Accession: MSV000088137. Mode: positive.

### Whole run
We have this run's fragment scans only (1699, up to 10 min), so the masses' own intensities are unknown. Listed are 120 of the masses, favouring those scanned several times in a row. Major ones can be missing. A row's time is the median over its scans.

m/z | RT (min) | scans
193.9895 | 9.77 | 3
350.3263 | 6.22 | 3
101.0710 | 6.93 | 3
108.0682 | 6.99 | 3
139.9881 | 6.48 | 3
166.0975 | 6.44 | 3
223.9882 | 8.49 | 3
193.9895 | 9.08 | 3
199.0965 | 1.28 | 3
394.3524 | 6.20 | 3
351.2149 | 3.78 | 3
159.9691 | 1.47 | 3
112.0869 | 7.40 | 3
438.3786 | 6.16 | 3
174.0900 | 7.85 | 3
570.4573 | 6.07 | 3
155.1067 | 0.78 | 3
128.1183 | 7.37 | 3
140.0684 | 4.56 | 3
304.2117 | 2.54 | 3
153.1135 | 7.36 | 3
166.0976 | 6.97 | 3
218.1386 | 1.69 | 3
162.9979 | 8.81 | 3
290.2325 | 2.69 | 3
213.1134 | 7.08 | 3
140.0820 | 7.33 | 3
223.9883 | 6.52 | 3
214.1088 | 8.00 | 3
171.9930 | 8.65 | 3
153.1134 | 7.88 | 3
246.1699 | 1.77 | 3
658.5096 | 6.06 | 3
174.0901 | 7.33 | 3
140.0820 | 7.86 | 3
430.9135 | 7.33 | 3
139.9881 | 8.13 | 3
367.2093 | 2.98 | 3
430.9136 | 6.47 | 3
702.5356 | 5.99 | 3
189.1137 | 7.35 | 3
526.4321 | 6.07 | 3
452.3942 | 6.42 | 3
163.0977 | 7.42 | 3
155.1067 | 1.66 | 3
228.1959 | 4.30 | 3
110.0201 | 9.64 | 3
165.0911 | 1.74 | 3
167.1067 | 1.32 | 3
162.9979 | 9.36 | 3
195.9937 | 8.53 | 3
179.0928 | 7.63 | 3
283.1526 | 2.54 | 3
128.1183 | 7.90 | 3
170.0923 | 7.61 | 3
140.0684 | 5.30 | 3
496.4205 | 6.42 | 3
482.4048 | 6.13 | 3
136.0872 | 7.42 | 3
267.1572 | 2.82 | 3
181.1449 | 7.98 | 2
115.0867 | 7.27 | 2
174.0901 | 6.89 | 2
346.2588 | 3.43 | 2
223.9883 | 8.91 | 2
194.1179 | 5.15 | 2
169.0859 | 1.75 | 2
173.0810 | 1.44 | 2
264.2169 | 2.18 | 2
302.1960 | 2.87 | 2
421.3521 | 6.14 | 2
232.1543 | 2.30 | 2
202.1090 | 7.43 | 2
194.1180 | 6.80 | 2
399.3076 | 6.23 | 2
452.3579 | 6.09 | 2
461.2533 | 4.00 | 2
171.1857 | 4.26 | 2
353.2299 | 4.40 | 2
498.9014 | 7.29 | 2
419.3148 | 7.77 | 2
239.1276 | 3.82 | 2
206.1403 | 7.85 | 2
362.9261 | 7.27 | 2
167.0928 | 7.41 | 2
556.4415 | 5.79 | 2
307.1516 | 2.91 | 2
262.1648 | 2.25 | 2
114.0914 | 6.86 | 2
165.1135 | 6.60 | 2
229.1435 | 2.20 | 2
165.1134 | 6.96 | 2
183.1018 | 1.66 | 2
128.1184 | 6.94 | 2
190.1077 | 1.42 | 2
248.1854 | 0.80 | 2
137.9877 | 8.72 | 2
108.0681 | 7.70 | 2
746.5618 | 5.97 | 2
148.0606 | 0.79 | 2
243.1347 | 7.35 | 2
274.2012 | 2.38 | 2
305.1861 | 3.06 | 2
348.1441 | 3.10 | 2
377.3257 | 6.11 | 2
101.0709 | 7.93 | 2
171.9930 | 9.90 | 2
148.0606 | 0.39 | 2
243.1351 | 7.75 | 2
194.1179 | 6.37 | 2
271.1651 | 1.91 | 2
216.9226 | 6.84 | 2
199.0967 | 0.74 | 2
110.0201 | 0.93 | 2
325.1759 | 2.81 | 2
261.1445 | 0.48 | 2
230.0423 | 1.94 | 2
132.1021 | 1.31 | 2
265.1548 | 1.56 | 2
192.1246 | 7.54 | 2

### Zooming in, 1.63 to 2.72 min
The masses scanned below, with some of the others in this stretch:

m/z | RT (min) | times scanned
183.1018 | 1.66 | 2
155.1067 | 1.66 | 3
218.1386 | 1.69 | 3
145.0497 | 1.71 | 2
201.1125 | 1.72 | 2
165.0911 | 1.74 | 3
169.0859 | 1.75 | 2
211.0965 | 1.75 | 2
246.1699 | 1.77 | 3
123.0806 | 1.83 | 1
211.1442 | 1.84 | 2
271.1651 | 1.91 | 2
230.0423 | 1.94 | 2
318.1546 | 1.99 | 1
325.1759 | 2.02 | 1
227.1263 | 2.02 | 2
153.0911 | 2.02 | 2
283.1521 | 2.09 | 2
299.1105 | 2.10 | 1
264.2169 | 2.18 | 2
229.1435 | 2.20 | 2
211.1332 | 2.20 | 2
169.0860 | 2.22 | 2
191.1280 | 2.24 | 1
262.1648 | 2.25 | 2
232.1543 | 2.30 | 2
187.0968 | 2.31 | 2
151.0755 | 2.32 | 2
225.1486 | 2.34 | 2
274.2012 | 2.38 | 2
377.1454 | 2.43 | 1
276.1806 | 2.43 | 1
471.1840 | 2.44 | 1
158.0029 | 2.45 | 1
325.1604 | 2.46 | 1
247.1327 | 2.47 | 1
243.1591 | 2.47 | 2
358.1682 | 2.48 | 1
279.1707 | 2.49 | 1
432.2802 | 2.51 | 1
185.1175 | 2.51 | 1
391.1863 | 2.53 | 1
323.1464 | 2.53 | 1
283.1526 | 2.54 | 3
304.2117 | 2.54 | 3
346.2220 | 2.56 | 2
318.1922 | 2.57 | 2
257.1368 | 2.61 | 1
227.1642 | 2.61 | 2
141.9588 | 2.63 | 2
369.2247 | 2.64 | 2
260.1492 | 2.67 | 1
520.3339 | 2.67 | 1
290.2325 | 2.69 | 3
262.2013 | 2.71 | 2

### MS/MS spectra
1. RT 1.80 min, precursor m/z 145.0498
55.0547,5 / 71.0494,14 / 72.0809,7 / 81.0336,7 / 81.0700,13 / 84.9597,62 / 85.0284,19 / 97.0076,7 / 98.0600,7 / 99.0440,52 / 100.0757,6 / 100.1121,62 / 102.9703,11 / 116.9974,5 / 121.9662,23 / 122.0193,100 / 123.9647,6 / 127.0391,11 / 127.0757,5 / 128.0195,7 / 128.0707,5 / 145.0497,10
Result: Ion formula C6H9O4+; adduct and structure open. Much of the strong signal is not assigned to this ion.

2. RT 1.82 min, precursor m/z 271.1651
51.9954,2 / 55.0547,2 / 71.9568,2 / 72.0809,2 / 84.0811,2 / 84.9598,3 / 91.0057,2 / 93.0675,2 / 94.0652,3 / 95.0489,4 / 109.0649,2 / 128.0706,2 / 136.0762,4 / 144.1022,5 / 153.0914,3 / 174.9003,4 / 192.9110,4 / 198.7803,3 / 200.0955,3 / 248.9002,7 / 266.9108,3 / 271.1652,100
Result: Ion formula probably C13H23N2O4+. This scan alone may not settle the call. (p = 0.71).
Peaks: 271.1652 precursor | 153.0914 C9H13O2+ (loss of C4H10N2O2) | 144.1022 C7H14NO2+ (loss of C6H9NO2) | 136.0762 C8H10NO+ (loss of C5H13NO3) | 128.0706 C6H10NO2+ (loss of C7H13NO2) | 109.0649 C7H9O+ (loss of C6H14N2O3) | 95.0489 C6H7O+ (loss of C7H16N2O3) | 94.0652 C6H8N+ (loss of C7H15NO4) | 84.0811 C5H10N+ (loss of C8H13NO4) | 72.0809 C4H10N+ (loss of C9H13NO4) | 55.0547 C4H7+ | 51.9954 C3O+•

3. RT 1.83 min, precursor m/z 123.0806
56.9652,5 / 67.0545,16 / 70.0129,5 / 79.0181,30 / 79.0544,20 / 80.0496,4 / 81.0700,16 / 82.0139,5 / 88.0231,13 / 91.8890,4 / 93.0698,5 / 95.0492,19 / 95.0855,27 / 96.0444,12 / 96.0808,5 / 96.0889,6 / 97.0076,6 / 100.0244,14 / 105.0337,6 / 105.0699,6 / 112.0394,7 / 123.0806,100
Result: Likely formula C8H10O ([M+H]+, ion C8H11O+). (p = 0.85).
Peaks: 123.0806 precursor | 105.0699 C8H9+ (loss of H2O) | 95.0855 C7H11+ (loss of CO) | 95.0492 C6H7O+ (loss of C2H4) | 93.0698 C7H9+ (loss of CH2O) | 81.0700 C6H9+ (loss of C2H2O) | 79.0544 C6H7+ (loss of C2H4O) | 79.0181 C5H3O+ (loss of C3H8) | 67.0545 C5H7+ (loss of C3H4O)

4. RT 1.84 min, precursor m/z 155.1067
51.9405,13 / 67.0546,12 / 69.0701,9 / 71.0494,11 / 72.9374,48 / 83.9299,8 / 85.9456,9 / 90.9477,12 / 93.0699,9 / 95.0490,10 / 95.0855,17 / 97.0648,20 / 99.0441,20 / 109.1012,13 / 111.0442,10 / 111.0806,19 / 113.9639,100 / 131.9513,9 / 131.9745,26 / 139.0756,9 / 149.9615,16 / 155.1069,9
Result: Likely formula C9H14O2 ([M+H]+, ion C9H15O2+). Much of the strong signal is not assigned to this ion.

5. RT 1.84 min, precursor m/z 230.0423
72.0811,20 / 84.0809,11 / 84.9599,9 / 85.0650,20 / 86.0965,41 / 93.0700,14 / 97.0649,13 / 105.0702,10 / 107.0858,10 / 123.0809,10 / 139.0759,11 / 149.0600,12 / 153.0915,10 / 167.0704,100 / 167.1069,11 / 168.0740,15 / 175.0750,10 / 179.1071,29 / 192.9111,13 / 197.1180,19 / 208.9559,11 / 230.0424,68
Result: Ion formula C10H9NNaO4+; adduct and structure open. This ion alone may not settle the call. Much of the strong signal is not assigned to this ion.

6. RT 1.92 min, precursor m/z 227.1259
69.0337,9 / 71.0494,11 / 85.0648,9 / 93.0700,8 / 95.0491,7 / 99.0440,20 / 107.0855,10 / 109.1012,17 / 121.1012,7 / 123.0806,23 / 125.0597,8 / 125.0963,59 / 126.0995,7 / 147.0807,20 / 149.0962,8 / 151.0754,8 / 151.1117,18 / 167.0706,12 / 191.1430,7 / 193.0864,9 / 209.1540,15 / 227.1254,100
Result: Ion formula probably C10H20NaO4+. This spectrum alone may not be enough to confirm it. (p = 0.62).
Peaks: 227.1254 precursor | 151.1117 C10H15O+ | 149.0962 C10H13O+ | 125.0963 C8H13O+ | 125.0597 C7H9O2+ | 123.0806 C8H11O+ | 121.1012 C9H13+ | 109.1012 C8H13+ | 107.0855 C8H11+ | 99.0440 C5H7O2+ | 95.0491 C6H7O+ | 93.0700 C7H9+ | 85.0648 C5H9O+ (loss of C5H11NaO3) | 71.0494 C4H7O+ (loss of C6H13NaO3) | 69.0337 C4H5O+

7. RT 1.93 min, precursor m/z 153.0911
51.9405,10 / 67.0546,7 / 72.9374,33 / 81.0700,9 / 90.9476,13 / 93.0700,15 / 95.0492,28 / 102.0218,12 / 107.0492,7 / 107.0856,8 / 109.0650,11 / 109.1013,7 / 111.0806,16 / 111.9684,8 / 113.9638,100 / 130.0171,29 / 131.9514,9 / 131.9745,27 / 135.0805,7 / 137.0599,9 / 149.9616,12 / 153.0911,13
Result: Likely formula C9H12O2 ([M+H]+, ion C9H13O2+). Much of the strong signal is not assigned to this ion.

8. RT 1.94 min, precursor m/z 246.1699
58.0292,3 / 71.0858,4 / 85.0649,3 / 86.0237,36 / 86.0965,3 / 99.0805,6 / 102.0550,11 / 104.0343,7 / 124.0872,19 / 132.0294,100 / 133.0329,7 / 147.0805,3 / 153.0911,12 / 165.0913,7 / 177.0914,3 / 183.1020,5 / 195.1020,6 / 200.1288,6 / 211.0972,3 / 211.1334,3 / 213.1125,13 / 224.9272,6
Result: Ion formula probably C12H24NO4+. (p = 0.87).
Peaks: 200.1288 C10H18NO3+ (loss of C2H6O) | 183.1020 C10H15O3+ | 165.0913 C10H13O2+ | 153.0911 C9H13O2+ | 132.0294 C4H6NO4+ (loss of C8H18) | 104.0343 C3H6NO3+ (loss of C9H18O) | 102.0550 C4H8NO2+ (loss of C8H16O2) | 99.0805 C6H11O+ (loss of C6H13NO3) | 86.0237 C3H4NO2+ (loss of C9H20O2) | 71.0858 C5H11+ (loss of C7H13NO4)

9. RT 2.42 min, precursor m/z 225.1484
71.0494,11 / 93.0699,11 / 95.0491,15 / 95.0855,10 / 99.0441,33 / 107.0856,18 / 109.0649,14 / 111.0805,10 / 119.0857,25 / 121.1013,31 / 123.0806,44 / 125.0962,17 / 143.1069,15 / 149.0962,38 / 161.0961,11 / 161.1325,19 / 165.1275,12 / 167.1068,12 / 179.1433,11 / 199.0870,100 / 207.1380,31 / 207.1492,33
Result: Ion formula C13H21O3+; adduct and structure open. (p = 1.00).
Peaks: 207.1380 C13H19O2+ (loss of H2O) | 179.1433 C12H19O+ (loss of CH2O2) | 167.1068 C10H15O2+ (loss of C3H6O) | 165.1275 C11H17O+ (loss of C2H4O2) | 161.1325 C12H17+ (loss of CH2O2 + H2O) | 161.0961 C11H13O+ | 149.0962 C10H13O+ (loss of C3H8O2) | 143.1069 C8H15O2+ (loss of C5H6O) | 125.0962 C8H13O+ (loss of C5H8O2) | 123.0806 C8H11O+ (loss of C5H10O2) | 121.1013 C9H13+ (loss of C4H8O3) | 119.0857 C9H11+ (loss of C4H10O3) | 111.0805 C7H11O+ (loss of C6H10O2) | 109.0649 C7H9O+ (loss of C6H12O2) | 107.0856 C8H11+ (loss of C5H10O3) | 99.0441 C5H7O2+ (loss of C8H14O) | 95.0855 C7H11+ (loss of C6H10O3) | 95.0491 C6H7O+ (loss of C7H14O2) | 93.0699 C7H9+ (loss of C6H12O3) | 71.0494 C4H7O+ (loss of C9H14O2)

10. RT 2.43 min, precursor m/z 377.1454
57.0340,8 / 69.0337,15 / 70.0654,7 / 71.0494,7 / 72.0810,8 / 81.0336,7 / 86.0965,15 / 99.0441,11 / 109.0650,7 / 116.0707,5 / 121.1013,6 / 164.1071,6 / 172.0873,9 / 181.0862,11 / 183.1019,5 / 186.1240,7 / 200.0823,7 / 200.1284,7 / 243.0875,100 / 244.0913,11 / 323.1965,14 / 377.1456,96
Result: Tentatively Riboflavin, Cc1cc2nc3c(=O)[nH]c(=O)nc-3n(CC(O)C(O)C(O)CO)c2cc1C (C17H20N4O6, [M+H]+). (p = 0.62). Class: Pteridines and derivatives.
Ranked candidates for C17H20N4O6 [M+H]+: Riboflavin, Cc1cc2nc3c(=O)[nH]c(=O)nc-3n(CC(O)C(O)C(O)CO)c2cc1C, p=62% | Cc1cc2nc(-c3nnco3)c(=O)n(CC(O)C(O)C(O)CO)c2cc1C, p=11% | Cc1cccc2c1nc1c(=O)n(C)c(=O)nc-1n2CC(O)C(O)C(O)CO, p=8% | Cc1cc2nc3[nH]c(=O)n(CC(O)C(O)C(O)CO)c(=O)c3nc2cc1C, p=8% | not listed, p=11%
Peaks: 377.1456 precursor | 243.0875 C12H11N4O2+ (loss of C5H10O4) | 200.0823 C11H10N3O+ (loss of C6H11NO5) | 186.1240 C8H16N3O2+ (loss of C9H5NO4) | 183.1019 C10H15O3+ (loss of C7H6N4O3) | 181.0862 C10H13O3+ (loss of C7H8N4O3) | 172.0873 C10H10N3+ | 164.1071 C10H14NO+ | 121.1013 C9H13+ | 116.0707 C5H10NO2+ | 109.0650 C7H9O+ | 99.0441 C5H7O2+ | 86.0965 C5H12N+ | 81.0336 C5H5O+ | 72.0810 C4H10N+ | 71.0494 C4H7O+ | 70.0654 C4H8N+ | 69.0337 C4H5O+ | 57.0340 C3H5O+

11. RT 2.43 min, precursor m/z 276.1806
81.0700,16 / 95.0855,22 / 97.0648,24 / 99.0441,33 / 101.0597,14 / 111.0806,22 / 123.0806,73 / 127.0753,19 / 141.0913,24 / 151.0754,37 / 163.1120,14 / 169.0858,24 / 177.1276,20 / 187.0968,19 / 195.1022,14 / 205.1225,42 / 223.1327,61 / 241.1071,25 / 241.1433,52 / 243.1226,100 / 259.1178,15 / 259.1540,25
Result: Likely formula C13H22O5 ([M+NH4]+, ion C13H26NO5+). (p = 0.98).
Peaks: 259.1540 C13H23O5+ (loss of NH3) | 241.1433 C13H21O4+ (loss of H2O + NH3) | 223.1327 C13H19O3+ (loss of 2 H2O + NH3) | 205.1225 C13H17O2+ | 195.1022 C11H15O3+ | 187.0968 C9H15O4+ (loss of C4H11NO) | 177.1276 C12H17O+ | 163.1120 C11H15O+ | 151.0754 C9H11O2+ | 141.0913 C8H13O2+ (loss of C5H13NO3) | 127.0753 C7H11O2+ (loss of C6H15NO3) | 123.0806 C8H11O+ | 111.0806 C7H11O+ (loss of C6H15NO4) | 101.0597 C5H9O2+ (loss of C8H17NO3) | 99.0441 C5H7O2+ (loss of C8H19NO3) | 97.0648 C6H9O+ (loss of C7H17NO4) | 95.0855 C7H11+ (loss of C6H15NO5) | 81.0700 C6H9+ (loss of C7H17NO5)

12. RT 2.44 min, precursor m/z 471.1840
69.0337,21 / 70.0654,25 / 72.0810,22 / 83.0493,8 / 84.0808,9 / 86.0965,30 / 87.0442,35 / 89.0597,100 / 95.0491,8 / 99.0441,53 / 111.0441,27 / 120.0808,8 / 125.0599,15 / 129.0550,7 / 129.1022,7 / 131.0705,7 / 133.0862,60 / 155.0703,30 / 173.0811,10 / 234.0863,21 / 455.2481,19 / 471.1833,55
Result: Fragments with one fitting formula: 173.0811 C8H13O4+, 155.0703 C8H11O3+, 133.0862 C6H13O3+, 131.0705 C6H11O3+, 129.1022 C6H13N2O+, 129.0550 C6H9O3+, 125.0599 C7H9O2+, 120.0808 C8H10N+, 111.0441 C6H7O2+, 99.0441 C5H7O2+, 95.0491 C6H7O+, 89.0597 C4H9O2+, 87.0442 C4H7O2+, 86.0965 C5H12N+, 84.0808 C5H10N+, 83.0493 C5H7O+, 72.0810 C4H10N+, 70.0654 C4H8N+, 69.0337 C4H5O+. Possible markers: 133.0862 (polyethylene glycol unit), 89.0597 (polyethylene glycol unit), 86.0965 (leucine or isoleucine immonium). No confident formula. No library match.

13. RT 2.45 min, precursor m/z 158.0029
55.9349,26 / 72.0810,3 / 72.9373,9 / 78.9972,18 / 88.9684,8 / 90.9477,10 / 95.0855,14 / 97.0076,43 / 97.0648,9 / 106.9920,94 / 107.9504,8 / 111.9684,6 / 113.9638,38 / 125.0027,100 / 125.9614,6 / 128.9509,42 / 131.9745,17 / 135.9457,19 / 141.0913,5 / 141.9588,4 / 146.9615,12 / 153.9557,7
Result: Likely iron adduct ion: FeC5H10O2+. This scan alone may not settle the call. (p = 0.95)

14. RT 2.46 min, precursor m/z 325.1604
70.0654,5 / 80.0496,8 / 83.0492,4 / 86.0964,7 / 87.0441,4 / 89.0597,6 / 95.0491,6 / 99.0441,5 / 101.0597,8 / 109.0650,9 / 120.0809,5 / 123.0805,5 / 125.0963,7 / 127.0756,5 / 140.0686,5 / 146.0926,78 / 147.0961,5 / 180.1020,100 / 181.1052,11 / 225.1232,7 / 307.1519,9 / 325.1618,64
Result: Fragments with one fitting formula: 146.0926 C5H12N3O2+, 125.0963 C8H13O+, 109.0650 C7H9O+, 101.0597 C5H9O2+, 95.0491 C6H7O+, 89.0597 C4H9O2+, 86.0964 C5H12N+, 80.0496 C5H6N+, 70.0654 C4H8N+. No confident formula. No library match.

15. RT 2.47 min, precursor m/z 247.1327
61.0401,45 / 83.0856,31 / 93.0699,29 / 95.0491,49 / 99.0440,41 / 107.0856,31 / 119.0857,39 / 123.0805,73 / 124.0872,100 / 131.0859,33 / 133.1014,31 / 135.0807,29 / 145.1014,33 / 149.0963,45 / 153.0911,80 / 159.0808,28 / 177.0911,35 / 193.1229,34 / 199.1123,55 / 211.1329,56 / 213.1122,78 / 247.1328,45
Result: Ion formula C15H19O3+; adduct and structure open. (p = 0.99).
Peaks: 247.1328 precursor | 199.1123 C14H15O+ (loss of CH4O2) | 193.1229 C12H17O2+ (loss of C3H2O) | 177.0911 C11H13O2+ (loss of C4H6O) | 159.0808 C11H11O+ (loss of C4H8O2) | 153.0911 C9H13O2+ (loss of C6H6O) | 149.0963 C10H13O+ (loss of C5H6O2) | 145.1014 C11H13+ (loss of C4H6O3) | 135.0807 C9H11O+ (loss of C6H8O2) | 133.1014 C10H13+ (loss of C5H6O3) | 131.0859 C10H11+ (loss of C5H8O3) | 123.0805 C8H11O+ (loss of C7H8O2) | 119.0857 C9H11+ (loss of C6H8O3) | 107.0856 C8H11+ (loss of C7H8O3) | 99.0440 C5H7O2+ (loss of C10H12O) | 95.0491 C6H7O+ (loss of C9H12O2) | 93.0699 C7H9+ (loss of C8H10O3) | 83.0856 C6H11+ (loss of C9H8O3)

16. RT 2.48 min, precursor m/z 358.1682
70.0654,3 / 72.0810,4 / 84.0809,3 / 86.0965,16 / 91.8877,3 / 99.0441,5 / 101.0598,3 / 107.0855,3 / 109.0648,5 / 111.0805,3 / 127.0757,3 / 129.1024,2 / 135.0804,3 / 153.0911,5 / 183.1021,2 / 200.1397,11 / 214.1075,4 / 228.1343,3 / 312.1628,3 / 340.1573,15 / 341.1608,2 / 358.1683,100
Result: Ion formula probably C17H28NO5S+. (p = 0.59).
Ranked candidates for C17H27NO5S [M+H]+: Cc1ccc(S(=O)(=O)OCCCCCNC(=O)OC(C)(C)C)cc1, p=21% | not listed, p=79%
Peaks: 358.1683 precursor | 340.1573 C17H26NO4S+ (loss of H2O) | 312.1628 C16H26NO3S+ (loss of CH2O2) | 214.1075 C10H16NO4+ (loss of C7H12OS) | 183.1021 C10H15O3+ (loss of C7H13NO2S) | 153.0911 C9H13O2+ | 135.0804 C9H11O+ | 127.0757 C7H11O2+ | 111.0805 C7H11O+ | 109.0648 C7H9O+ | 107.0855 C8H11+ | 101.0598 C5H9O2+ | 99.0441 C5H7O2+ | 86.0965 C5H12N+ | 84.0809 C5H10N+ | 72.0810 C4H10N+ | 70.0654 C4H8N+

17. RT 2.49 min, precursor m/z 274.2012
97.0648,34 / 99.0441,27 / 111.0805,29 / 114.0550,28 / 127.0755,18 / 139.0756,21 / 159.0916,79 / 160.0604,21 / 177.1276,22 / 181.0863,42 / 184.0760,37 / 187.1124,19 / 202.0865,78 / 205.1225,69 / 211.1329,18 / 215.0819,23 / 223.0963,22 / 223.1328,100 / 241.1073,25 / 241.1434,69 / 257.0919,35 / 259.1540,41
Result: Fragments with one fitting formula: 159.0916 C10H11N2+, 127.0755 C7H11O2+, 114.0550 C5H8NO2+, 111.0805 C7H11O+, 99.0441 C5H7O2+, 97.0648 C6H9O+. Possible markers: 159.0916 (tryptophan immonium). No confident formula. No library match.

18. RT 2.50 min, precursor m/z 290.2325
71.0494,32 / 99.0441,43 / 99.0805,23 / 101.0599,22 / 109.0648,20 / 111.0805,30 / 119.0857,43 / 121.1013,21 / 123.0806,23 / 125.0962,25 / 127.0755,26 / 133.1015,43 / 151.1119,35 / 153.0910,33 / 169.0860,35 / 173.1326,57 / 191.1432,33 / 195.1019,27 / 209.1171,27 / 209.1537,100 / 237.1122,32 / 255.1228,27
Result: Ion formula probably C15H32NO4+. (p = 0.74).
Peaks: 209.1537 C13H21O2+ | 191.1432 C13H19O+ | 173.1326 C13H17+ | 153.0910 C9H13O2+ | 151.1119 C10H15O+ | 133.1015 C10H13+ | 127.0755 C7H11O2+ | 125.0962 C8H13O+ | 123.0806 C8H11O+ | 121.1013 C9H13+ | 119.0857 C9H11+ | 111.0805 C7H11O+ | 109.0648 C7H9O+ | 101.0599 C5H9O2+ (loss of C10H23NO2) | 99.0805 C6H11O+ (loss of C9H21NO3) | 99.0441 C5H7O2+ | 71.0494 C4H7O+

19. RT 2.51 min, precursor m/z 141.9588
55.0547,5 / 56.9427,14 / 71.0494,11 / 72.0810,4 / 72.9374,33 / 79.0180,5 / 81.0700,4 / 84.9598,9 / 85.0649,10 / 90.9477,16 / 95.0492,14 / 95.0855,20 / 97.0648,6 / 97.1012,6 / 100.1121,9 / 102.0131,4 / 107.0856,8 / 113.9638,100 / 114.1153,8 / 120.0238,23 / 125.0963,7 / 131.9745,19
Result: Likely iron adduct ion: FeC3H4NO2+. (p = 0.97)

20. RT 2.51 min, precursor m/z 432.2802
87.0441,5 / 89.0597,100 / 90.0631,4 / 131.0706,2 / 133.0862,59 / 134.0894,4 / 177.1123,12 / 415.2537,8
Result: [M+NH4]+ of C18H38O10, probably Nonaethylene glycol, OCCOCCOCCOCCOCCOCCOCCOCCOCCO. (p = 0.88). Class: Organooxygen compounds.
Ranked candidates for C18H38O10 [M+NH4]+: Nonaethylene glycol, OCCOCCOCCOCCOCCOCCOCCOCCOCCO, p=88% | not listed, p=12%
Peaks: 415.2537 C18H39O10+ (loss of NH3) | 177.1123 C8H17O4+ (piece *CCOCCOCCOCCO) | 133.0862 C6H13O3+ (piece *CCOCCOCCO) | 89.0597 C4H9O2+ (piece *CCOCCO) | 87.0441 C4H7O2+

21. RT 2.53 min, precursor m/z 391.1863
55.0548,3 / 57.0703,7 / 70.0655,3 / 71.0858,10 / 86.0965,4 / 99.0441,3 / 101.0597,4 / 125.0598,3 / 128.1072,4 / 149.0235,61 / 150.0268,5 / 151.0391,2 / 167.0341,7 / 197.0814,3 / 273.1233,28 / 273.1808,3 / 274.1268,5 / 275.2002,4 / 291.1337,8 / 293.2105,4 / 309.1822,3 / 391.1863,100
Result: Ranked ion formulas (unconfirmed): C20H27N2O6+ 0.71. If right, neutral C20H26N2O6, [M+H]+. Under C20H27N2O6+: assigned product ions: 309.1822 C16H25N2O4+, 291.1337 C15H19N2O4+, 275.2002 C18H27O2+, 273.1233 C15H17N2O3+, 197.0814 C10H13O4+, 167.0341 C8H7O4+, 149.0235 C8H5O3+, 128.1072 C7H14NO+, 125.0598 C7H9O2+, 101.0597 C5H9O2+, 99.0441 C5H7O2+, 86.0965 C5H12N+, 71.0858 C5H11+, 70.0655 C4H8N+, 57.0703 C4H9+, 55.0548 C4H7+. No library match.

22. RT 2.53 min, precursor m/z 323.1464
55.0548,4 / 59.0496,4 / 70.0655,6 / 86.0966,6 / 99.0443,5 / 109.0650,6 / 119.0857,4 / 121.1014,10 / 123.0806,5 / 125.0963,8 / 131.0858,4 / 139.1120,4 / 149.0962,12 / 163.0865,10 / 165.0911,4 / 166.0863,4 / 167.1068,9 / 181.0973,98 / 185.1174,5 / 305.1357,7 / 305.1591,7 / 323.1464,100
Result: Ion formula probably C13H19N6O4+. This scan alone may not settle the call. (p = 0.70).
Ranked candidates for C13H18N6O4 [M+H]+: CCN(CC)CCNc1n[n+]([O-])c2cc([N+](=O)[O-])ccc2[n+]1[O-], p=27% | not listed, p=73%
Peaks: 323.1464 precursor | 305.1357 C13H17N6O3+ (loss of H2O) | 181.0973 C9H13N2O2+ (loss of C4H6N4O2) | 166.0863 C9H12NO2+ (loss of C4H7N5O2) | 163.0865 C9H11N2O+ (loss of C4H8N4O3) | 139.1120 C9H15O+ (loss of C4H4N6O3) | 125.0963 C8H13O+ (loss of C5H6N6O3) | 123.0806 C8H11O+ | 121.1014 C9H13+ | 119.0857 C9H11+ | 109.0650 C7H9O+ | 99.0443 C5H7O2+ | 86.0966 C5H12N+ | 70.0655 C4H8N+ | 59.0496 C3H7O+ | 55.0548 C4H7+

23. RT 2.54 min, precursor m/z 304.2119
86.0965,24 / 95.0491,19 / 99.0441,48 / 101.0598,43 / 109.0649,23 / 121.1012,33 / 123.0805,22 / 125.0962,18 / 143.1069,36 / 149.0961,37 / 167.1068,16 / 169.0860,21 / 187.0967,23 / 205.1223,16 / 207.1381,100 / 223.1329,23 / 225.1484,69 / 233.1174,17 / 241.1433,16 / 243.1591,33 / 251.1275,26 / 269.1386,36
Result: Ion formula probably C15H30NO5+. (p = 0.59).
Peaks: 243.1591 C13H23O4+ (loss of C2H7NO) | 241.1433 C13H21O4+ | 225.1484 C13H21O3+ | 223.1329 C13H19O3+ | 207.1381 C13H19O2+ | 205.1223 C13H17O2+ | 187.0967 C9H15O4+ (loss of C6H15NO) | 167.1068 C10H15O2+ | 149.0961 C10H13O+ | 143.1069 C8H15O2+ (loss of C7H15NO3) | 125.0962 C8H13O+ (loss of C7H17NO4) | 123.0805 C8H11O+ | 121.1012 C9H13+ | 109.0649 C7H9O+ | 101.0598 C5H9O2+ | 99.0441 C5H7O2+ | 95.0491 C6H7O+

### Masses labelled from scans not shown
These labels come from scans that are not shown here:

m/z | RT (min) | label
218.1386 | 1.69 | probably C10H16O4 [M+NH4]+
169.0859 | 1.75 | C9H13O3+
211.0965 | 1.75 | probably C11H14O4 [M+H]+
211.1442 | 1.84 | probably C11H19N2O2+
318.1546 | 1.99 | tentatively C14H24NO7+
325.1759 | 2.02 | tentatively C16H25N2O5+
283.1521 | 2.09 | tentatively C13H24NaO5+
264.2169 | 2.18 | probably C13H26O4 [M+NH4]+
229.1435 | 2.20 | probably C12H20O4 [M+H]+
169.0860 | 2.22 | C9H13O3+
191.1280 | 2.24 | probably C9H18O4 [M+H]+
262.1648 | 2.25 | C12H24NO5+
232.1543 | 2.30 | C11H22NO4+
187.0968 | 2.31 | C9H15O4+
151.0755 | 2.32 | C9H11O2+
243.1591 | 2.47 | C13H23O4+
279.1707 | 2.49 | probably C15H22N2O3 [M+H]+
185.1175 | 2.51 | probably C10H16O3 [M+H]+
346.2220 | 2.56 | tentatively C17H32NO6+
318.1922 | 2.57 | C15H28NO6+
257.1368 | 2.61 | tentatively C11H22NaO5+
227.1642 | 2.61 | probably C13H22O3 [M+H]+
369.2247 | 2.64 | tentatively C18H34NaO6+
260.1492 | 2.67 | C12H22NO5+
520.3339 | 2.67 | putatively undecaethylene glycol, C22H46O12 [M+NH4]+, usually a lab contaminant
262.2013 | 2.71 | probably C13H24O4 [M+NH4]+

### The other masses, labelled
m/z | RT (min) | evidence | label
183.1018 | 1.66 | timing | probably [M+H-H2O]+ of the molecule that gives 218.1386 (C10H16O4)
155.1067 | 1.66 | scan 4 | probably C9H14O2 [M+H]+ (the spectrum may be mixed)
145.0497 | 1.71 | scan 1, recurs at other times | probably C6H9O4+ (the spectrum may be mixed) (perhaps background, or a peak's tail)
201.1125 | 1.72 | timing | probably [M+H]+ of the molecule that gives 218.1386 (C10H16O4)
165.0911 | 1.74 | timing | probably [M+H-2H2O]+ of the molecule that gives 218.1386 (C10H16O4)
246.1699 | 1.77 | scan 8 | tentatively C12H24NO4+
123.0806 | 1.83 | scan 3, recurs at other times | probably C8H10O [M+H]+ (perhaps background, or a peak's tail)
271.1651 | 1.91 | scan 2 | tentatively C13H23N2O4+
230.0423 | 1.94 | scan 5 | probably C10H9NNaO4+ (the spectrum may be mixed)
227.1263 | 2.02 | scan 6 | tentatively C10H20NaO4+
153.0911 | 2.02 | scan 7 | probably C9H12O2 [M+H]+ (the spectrum may be mixed)
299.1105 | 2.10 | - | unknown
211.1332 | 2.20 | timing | probably [M+H-H2O]+ of the molecule that gives 229.1435 (C12H20O4)
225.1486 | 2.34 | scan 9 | C13H21O3+
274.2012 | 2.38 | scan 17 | unknown
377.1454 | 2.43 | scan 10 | tentatively Riboflavin, C17H20N4O6 [M+H]+
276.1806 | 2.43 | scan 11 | probably C13H22O5 [M+NH4]+
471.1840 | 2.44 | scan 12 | unknown
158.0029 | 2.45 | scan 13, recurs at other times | probably an iron adduct ion (perhaps background, or a peak's tail)
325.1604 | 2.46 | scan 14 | unknown
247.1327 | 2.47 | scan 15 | C15H19O3+
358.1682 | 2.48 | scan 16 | tentatively C17H28NO5S+
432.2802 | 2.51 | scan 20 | likely Nonaethylene glycol, C18H38O10 [M+NH4]+, usually a lab contaminant
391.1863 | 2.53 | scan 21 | unknown
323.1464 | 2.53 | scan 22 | tentatively C13H19N6O4+
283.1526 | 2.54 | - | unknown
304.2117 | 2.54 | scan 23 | tentatively C15H30NO5+
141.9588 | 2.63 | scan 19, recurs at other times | probably an iron adduct ion (perhaps background, or a peak's tail)
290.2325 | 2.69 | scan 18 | tentatively C15H32NO4+

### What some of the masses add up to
- At 1.69 min, 4 masses probably come from one molecule, C10H16O4: 218.1386 [M+NH4]+, 201.1125 [M+H]+, 183.1018 [M+H-H2O]+ and 165.0911 [M+H-2H2O]+.
- At 2.20 min, 2 masses probably come from one molecule, C12H20O4: 229.1435 [M+H]+ and 211.1332 [M+H-H2O]+.